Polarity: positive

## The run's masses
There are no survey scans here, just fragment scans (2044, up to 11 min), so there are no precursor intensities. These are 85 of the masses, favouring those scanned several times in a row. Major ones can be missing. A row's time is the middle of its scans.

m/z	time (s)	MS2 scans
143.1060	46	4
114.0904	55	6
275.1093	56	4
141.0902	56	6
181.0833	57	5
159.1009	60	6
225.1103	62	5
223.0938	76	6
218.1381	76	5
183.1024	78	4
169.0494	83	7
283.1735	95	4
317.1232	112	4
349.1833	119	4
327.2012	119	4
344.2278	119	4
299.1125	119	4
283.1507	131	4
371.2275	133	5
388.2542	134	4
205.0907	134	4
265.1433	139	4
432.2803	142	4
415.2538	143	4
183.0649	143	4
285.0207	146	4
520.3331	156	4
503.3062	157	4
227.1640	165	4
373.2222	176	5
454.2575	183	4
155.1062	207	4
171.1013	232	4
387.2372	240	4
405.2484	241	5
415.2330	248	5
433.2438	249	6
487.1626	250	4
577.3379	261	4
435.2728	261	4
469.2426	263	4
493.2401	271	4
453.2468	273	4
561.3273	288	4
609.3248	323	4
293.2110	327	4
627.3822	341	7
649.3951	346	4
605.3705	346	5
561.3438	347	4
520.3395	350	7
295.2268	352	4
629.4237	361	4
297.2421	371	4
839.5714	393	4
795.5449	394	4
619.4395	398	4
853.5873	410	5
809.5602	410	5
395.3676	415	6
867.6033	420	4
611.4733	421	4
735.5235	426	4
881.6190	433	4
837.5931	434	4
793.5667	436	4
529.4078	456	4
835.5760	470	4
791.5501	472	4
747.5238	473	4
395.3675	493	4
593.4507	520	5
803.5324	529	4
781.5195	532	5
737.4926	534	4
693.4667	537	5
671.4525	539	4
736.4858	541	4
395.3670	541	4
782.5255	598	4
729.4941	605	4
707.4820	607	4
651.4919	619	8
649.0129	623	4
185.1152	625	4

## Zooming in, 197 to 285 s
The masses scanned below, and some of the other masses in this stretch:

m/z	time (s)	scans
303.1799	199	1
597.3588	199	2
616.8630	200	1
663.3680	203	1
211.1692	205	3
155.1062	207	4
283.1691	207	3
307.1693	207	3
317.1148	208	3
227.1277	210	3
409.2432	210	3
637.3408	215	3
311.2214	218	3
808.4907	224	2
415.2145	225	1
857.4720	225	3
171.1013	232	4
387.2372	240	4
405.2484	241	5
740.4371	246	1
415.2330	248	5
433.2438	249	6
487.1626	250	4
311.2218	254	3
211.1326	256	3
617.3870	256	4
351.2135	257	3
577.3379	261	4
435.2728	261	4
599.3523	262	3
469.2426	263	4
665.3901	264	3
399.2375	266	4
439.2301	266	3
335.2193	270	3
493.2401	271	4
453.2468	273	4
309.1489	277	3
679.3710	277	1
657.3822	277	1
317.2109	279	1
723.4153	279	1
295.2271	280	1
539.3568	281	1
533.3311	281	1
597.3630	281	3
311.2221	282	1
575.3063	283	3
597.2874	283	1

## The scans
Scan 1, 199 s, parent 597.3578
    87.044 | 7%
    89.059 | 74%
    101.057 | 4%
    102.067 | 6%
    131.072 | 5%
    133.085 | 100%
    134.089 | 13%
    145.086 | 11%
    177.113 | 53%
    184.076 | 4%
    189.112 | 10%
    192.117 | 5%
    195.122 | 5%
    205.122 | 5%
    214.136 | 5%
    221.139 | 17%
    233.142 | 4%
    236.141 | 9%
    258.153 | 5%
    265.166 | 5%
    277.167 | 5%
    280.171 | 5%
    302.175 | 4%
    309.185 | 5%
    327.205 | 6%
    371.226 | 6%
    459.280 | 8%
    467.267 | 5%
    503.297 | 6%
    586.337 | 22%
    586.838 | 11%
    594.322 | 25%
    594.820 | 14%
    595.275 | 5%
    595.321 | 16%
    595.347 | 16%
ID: Small ions: 133.085 C6H13O3+, 89.059 C4H9O2+, 87.044 C4H7O2+. Commonly read as 133.085 (polyethylene glycol unit), 89.059 (polyethylene glycol unit), though other structures fit.

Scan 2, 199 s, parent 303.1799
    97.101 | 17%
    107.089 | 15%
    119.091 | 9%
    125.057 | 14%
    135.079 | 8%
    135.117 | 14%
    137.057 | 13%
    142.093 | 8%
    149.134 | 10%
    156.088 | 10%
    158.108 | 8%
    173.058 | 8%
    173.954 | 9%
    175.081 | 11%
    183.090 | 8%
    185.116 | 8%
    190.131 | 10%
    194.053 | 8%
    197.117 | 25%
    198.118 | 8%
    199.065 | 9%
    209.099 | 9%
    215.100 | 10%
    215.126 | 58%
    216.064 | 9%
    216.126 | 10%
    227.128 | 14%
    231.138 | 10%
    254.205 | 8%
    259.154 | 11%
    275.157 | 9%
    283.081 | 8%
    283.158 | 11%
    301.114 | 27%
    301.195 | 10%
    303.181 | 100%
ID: Small ions: 135.117 C10H15+, 97.101 C7H13+.

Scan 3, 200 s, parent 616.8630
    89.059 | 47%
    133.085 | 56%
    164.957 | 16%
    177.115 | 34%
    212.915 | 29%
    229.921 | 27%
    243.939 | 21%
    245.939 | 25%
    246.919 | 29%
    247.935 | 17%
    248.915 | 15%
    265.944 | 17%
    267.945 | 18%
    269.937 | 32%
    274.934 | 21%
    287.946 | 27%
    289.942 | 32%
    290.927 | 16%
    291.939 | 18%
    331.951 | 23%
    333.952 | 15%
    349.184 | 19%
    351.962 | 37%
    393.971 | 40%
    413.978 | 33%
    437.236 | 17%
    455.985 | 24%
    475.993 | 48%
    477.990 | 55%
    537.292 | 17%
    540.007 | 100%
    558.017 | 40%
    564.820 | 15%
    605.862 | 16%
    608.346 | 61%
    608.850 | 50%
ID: Reads as inorganic or metal-containing ion. This scan alone may not settle the call.

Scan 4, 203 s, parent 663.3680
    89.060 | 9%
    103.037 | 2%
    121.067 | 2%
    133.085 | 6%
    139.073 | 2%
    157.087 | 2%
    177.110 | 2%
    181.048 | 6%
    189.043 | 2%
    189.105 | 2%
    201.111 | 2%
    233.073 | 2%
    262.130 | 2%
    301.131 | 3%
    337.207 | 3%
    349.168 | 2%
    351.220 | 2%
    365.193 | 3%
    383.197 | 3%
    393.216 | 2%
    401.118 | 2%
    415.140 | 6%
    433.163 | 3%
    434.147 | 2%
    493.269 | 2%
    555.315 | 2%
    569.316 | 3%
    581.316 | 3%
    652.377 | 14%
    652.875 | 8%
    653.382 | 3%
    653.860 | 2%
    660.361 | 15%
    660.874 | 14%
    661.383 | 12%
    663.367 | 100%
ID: Best ion formula, uncertain: C34H56NaO11+. This ion alone may not settle the call.

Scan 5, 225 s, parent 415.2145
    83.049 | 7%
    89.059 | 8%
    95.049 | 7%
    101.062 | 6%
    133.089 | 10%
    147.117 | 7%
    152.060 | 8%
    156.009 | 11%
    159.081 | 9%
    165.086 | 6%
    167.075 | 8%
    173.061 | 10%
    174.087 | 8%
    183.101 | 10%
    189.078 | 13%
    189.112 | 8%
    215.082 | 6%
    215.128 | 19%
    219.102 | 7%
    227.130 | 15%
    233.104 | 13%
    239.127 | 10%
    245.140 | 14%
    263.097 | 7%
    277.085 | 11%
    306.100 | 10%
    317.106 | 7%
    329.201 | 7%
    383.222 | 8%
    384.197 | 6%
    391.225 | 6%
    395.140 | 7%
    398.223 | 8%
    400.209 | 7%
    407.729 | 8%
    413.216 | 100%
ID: Small ions: 95.049 C6H7O+, 89.059 C4H9O2+, 83.049 C5H7O+.

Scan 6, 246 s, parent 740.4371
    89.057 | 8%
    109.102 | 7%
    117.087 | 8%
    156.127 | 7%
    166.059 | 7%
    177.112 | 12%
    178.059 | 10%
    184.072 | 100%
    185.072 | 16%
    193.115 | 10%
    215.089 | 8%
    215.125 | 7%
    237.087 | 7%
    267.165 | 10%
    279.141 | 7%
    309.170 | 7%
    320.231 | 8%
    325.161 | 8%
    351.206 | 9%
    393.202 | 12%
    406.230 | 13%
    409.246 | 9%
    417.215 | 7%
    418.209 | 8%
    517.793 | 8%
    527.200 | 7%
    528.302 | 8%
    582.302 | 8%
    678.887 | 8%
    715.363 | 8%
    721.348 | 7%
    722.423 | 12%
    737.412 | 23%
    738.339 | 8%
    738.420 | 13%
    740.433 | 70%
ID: Assigned ions: 722.423 C34H58FN9O5P+, 109.102 C8H13+. Formula only (level 4): C34H59FN9O6P, [M+H]+.

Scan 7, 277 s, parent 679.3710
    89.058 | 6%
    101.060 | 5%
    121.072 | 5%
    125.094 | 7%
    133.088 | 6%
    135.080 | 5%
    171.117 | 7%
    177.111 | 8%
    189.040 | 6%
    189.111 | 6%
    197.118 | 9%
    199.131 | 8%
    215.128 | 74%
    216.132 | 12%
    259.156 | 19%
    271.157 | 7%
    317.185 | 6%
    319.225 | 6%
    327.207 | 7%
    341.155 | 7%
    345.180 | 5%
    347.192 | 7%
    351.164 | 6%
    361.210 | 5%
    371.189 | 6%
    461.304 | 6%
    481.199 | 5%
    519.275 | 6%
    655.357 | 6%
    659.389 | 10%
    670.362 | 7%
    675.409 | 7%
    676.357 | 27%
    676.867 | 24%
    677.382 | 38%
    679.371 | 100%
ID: Small ions: 171.117 C13H15+, 135.080 C9H11O+, 101.060 C5H9O2+.

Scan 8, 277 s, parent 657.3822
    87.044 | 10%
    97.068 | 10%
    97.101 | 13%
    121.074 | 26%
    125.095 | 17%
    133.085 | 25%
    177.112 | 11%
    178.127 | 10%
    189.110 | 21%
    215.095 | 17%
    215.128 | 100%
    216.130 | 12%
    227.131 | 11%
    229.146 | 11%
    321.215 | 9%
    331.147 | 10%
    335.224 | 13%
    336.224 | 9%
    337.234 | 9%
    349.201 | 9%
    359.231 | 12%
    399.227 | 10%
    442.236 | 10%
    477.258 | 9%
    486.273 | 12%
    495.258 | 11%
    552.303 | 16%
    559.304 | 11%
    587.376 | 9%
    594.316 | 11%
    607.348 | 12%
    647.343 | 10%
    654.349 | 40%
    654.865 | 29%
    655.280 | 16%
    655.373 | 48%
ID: Small ions: 133.085 C6H13O3+, 97.101 C7H13+, 87.044 C4H7O2+. Commonly read as 133.085 (polyethylene glycol unit), though other structures fit.

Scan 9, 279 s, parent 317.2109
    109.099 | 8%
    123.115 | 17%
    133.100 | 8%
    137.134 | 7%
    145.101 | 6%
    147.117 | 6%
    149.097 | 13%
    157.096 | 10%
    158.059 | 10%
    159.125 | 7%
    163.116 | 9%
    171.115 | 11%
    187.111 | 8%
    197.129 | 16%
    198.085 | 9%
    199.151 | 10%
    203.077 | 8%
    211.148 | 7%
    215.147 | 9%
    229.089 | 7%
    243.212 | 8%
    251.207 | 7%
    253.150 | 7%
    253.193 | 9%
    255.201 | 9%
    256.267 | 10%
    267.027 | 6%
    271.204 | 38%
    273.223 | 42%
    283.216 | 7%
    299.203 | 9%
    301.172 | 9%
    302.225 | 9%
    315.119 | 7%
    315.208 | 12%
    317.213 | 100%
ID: Neutral losses: CH2O2 to 271.204, CH2O2 + H2O to 253.193. Small ions: 171.115 C13H15+, 145.101 C11H13+.

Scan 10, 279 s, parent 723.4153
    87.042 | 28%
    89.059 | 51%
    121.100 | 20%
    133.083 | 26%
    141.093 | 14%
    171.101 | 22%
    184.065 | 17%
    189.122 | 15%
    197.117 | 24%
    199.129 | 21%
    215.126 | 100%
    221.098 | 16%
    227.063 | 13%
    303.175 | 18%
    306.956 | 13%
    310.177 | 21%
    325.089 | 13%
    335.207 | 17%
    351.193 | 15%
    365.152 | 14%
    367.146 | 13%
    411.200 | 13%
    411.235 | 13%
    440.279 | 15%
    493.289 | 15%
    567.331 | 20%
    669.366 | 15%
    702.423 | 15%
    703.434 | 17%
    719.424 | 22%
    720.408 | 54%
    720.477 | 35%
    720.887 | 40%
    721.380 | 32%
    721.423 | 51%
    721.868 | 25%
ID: Assigned ions: 215.126 C11H19O4+, 197.117 C11H17O3+, 89.059 C4H9O2+. Best ion formula, uncertain: C35H63O15+.

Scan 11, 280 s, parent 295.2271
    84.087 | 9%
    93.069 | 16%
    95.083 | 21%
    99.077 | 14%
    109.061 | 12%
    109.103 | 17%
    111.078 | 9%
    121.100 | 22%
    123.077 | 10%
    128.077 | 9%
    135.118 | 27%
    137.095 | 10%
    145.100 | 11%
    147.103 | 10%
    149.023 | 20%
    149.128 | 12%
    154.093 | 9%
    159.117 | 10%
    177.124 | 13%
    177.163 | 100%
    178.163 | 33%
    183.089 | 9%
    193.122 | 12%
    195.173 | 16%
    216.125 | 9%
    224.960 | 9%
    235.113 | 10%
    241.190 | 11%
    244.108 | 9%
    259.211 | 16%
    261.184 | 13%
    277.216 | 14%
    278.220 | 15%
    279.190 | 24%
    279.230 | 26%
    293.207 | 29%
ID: Neutral losses: H2O to 277.216. Assigned ions: 177.163 C13H21+, 121.100 C9H13+. The ion is C18H31O3+.

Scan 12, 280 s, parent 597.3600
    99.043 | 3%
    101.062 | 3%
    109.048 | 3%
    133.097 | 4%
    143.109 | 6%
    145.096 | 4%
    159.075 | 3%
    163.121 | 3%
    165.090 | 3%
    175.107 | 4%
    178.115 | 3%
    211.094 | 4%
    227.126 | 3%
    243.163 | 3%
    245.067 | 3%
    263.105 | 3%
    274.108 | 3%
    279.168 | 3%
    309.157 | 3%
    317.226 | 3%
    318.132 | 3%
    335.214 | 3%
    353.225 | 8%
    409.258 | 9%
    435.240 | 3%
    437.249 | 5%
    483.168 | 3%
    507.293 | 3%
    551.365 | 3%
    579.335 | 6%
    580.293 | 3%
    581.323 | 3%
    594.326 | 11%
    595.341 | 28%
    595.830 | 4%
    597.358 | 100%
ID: Small ions: 159.075 C6H11N2O3+, 145.096 C6H13N2O2+, 133.097 C5H13N2O2+, 109.048 C3H9O4+.

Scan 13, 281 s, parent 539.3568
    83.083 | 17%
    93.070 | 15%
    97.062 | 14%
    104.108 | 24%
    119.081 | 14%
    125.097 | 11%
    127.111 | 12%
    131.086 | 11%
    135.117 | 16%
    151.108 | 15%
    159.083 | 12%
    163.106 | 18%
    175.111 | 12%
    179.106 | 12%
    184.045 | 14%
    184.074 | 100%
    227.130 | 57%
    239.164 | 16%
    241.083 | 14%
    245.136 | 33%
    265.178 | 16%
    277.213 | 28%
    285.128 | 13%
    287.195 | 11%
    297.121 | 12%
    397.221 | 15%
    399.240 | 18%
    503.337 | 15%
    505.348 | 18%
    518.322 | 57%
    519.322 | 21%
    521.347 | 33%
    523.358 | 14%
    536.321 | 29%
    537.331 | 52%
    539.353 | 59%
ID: Small ions: 127.111 C8H15O+, 119.081 C4H11N2O2+, 93.070 C7H9+.

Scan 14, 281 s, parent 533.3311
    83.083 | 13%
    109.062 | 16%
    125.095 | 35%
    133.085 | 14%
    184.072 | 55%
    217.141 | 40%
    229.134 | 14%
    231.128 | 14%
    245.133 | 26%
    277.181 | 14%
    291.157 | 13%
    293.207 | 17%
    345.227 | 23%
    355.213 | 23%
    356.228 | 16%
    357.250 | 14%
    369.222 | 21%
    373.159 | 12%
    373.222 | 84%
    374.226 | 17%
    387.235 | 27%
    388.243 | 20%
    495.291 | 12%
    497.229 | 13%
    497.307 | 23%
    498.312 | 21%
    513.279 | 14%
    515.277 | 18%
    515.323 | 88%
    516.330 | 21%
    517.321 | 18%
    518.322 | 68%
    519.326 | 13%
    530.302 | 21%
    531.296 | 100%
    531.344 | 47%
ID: Neutral losses: 2 H2O to 497.307. Small ions: 133.085 C6H13O3+, 125.095 C8H13O+.

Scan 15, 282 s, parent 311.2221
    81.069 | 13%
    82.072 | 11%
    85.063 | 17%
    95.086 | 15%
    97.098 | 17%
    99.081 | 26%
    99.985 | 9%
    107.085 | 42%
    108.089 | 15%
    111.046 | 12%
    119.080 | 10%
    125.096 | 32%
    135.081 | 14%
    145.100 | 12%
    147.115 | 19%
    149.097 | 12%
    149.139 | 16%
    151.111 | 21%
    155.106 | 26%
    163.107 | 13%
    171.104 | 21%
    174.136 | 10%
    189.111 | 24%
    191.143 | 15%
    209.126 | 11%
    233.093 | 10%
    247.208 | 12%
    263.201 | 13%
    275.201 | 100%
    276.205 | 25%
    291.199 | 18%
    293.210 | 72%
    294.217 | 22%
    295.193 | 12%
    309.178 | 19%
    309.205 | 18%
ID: Neutral losses: H2O to 293.210. Fragment formulas: 293.210 C18H29O3+, 189.111 C9H17O4+, 155.106 C9H15O2+, 125.096 C8H13O+, 107.085 C8H11+, 99.081 C6H11O+. Best ion formula, uncertain: C18H31O4+.

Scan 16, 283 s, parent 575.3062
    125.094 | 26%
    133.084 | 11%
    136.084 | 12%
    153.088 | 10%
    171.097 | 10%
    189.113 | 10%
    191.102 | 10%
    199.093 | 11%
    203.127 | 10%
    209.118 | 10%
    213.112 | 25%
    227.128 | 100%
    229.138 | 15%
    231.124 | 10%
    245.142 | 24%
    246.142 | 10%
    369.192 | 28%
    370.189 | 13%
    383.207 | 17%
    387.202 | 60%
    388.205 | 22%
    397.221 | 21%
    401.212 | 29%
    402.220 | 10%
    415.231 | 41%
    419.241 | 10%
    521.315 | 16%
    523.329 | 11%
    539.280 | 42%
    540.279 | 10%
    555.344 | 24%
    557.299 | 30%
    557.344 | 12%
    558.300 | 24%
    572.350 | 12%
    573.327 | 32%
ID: Best ion formula, uncertain: C28H47O12+. This scan alone may not settle the call.

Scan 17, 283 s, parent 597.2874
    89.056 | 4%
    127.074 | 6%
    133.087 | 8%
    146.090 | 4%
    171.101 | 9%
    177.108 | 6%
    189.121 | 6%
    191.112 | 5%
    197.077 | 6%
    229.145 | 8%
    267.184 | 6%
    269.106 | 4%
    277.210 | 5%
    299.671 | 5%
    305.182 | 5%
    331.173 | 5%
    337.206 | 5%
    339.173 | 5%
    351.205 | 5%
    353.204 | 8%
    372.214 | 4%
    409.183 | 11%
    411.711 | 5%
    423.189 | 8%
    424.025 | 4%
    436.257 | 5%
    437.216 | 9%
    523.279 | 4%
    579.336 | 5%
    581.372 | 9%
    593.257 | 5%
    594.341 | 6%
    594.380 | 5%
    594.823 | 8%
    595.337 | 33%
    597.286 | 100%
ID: Best ion formula, uncertain: C28H46NaO12+. This scan alone may not settle the call.

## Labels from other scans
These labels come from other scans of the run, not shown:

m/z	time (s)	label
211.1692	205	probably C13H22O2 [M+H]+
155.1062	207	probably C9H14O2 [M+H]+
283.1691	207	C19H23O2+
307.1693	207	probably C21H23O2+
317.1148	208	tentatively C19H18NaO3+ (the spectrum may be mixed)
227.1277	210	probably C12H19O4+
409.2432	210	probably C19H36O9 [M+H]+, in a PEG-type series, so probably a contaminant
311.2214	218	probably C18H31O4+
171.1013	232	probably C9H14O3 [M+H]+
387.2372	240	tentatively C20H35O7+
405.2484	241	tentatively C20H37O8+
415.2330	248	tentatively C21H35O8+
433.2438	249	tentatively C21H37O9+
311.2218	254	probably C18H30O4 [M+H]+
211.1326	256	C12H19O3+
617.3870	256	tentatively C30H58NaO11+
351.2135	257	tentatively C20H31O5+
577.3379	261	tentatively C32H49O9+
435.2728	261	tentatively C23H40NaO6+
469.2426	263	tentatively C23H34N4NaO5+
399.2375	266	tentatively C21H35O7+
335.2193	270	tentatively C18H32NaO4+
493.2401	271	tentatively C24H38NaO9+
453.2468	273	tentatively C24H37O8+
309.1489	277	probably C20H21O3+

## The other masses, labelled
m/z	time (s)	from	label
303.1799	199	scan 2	unknown
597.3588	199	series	probably a PEG-type polymer or detergent, in a series 44.026 Da apart in neutral mass
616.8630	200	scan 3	probably an inorganic or metal-containing ion, in a PEG-type series, so probably a contaminant
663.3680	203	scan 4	tentatively C34H56NaO11+, in a PEG-type series, so probably a contaminant
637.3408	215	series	probably a PEG-type polymer or detergent, in a series 44.026 Da apart in neutral mass
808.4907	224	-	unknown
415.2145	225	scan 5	unknown
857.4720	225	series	probably a PEG-type polymer or detergent, in a series 44.026 Da apart in neutral mass
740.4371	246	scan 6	probably C34H59FN9O6P [M+H]+
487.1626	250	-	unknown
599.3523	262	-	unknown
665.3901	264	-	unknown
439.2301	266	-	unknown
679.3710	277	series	probably a PEG-type polymer or detergent, in a series 44.026 Da apart in neutral mass
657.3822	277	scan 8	unknown
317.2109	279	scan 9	unknown
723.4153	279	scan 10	tentatively C35H63O15+
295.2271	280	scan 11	probably C18H31O3+
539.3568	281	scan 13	unknown
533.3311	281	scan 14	unknown
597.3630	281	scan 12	unknown
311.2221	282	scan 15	tentatively C18H31O4+
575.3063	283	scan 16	tentatively C28H47O12+
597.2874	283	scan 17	tentatively C28H46NaO12+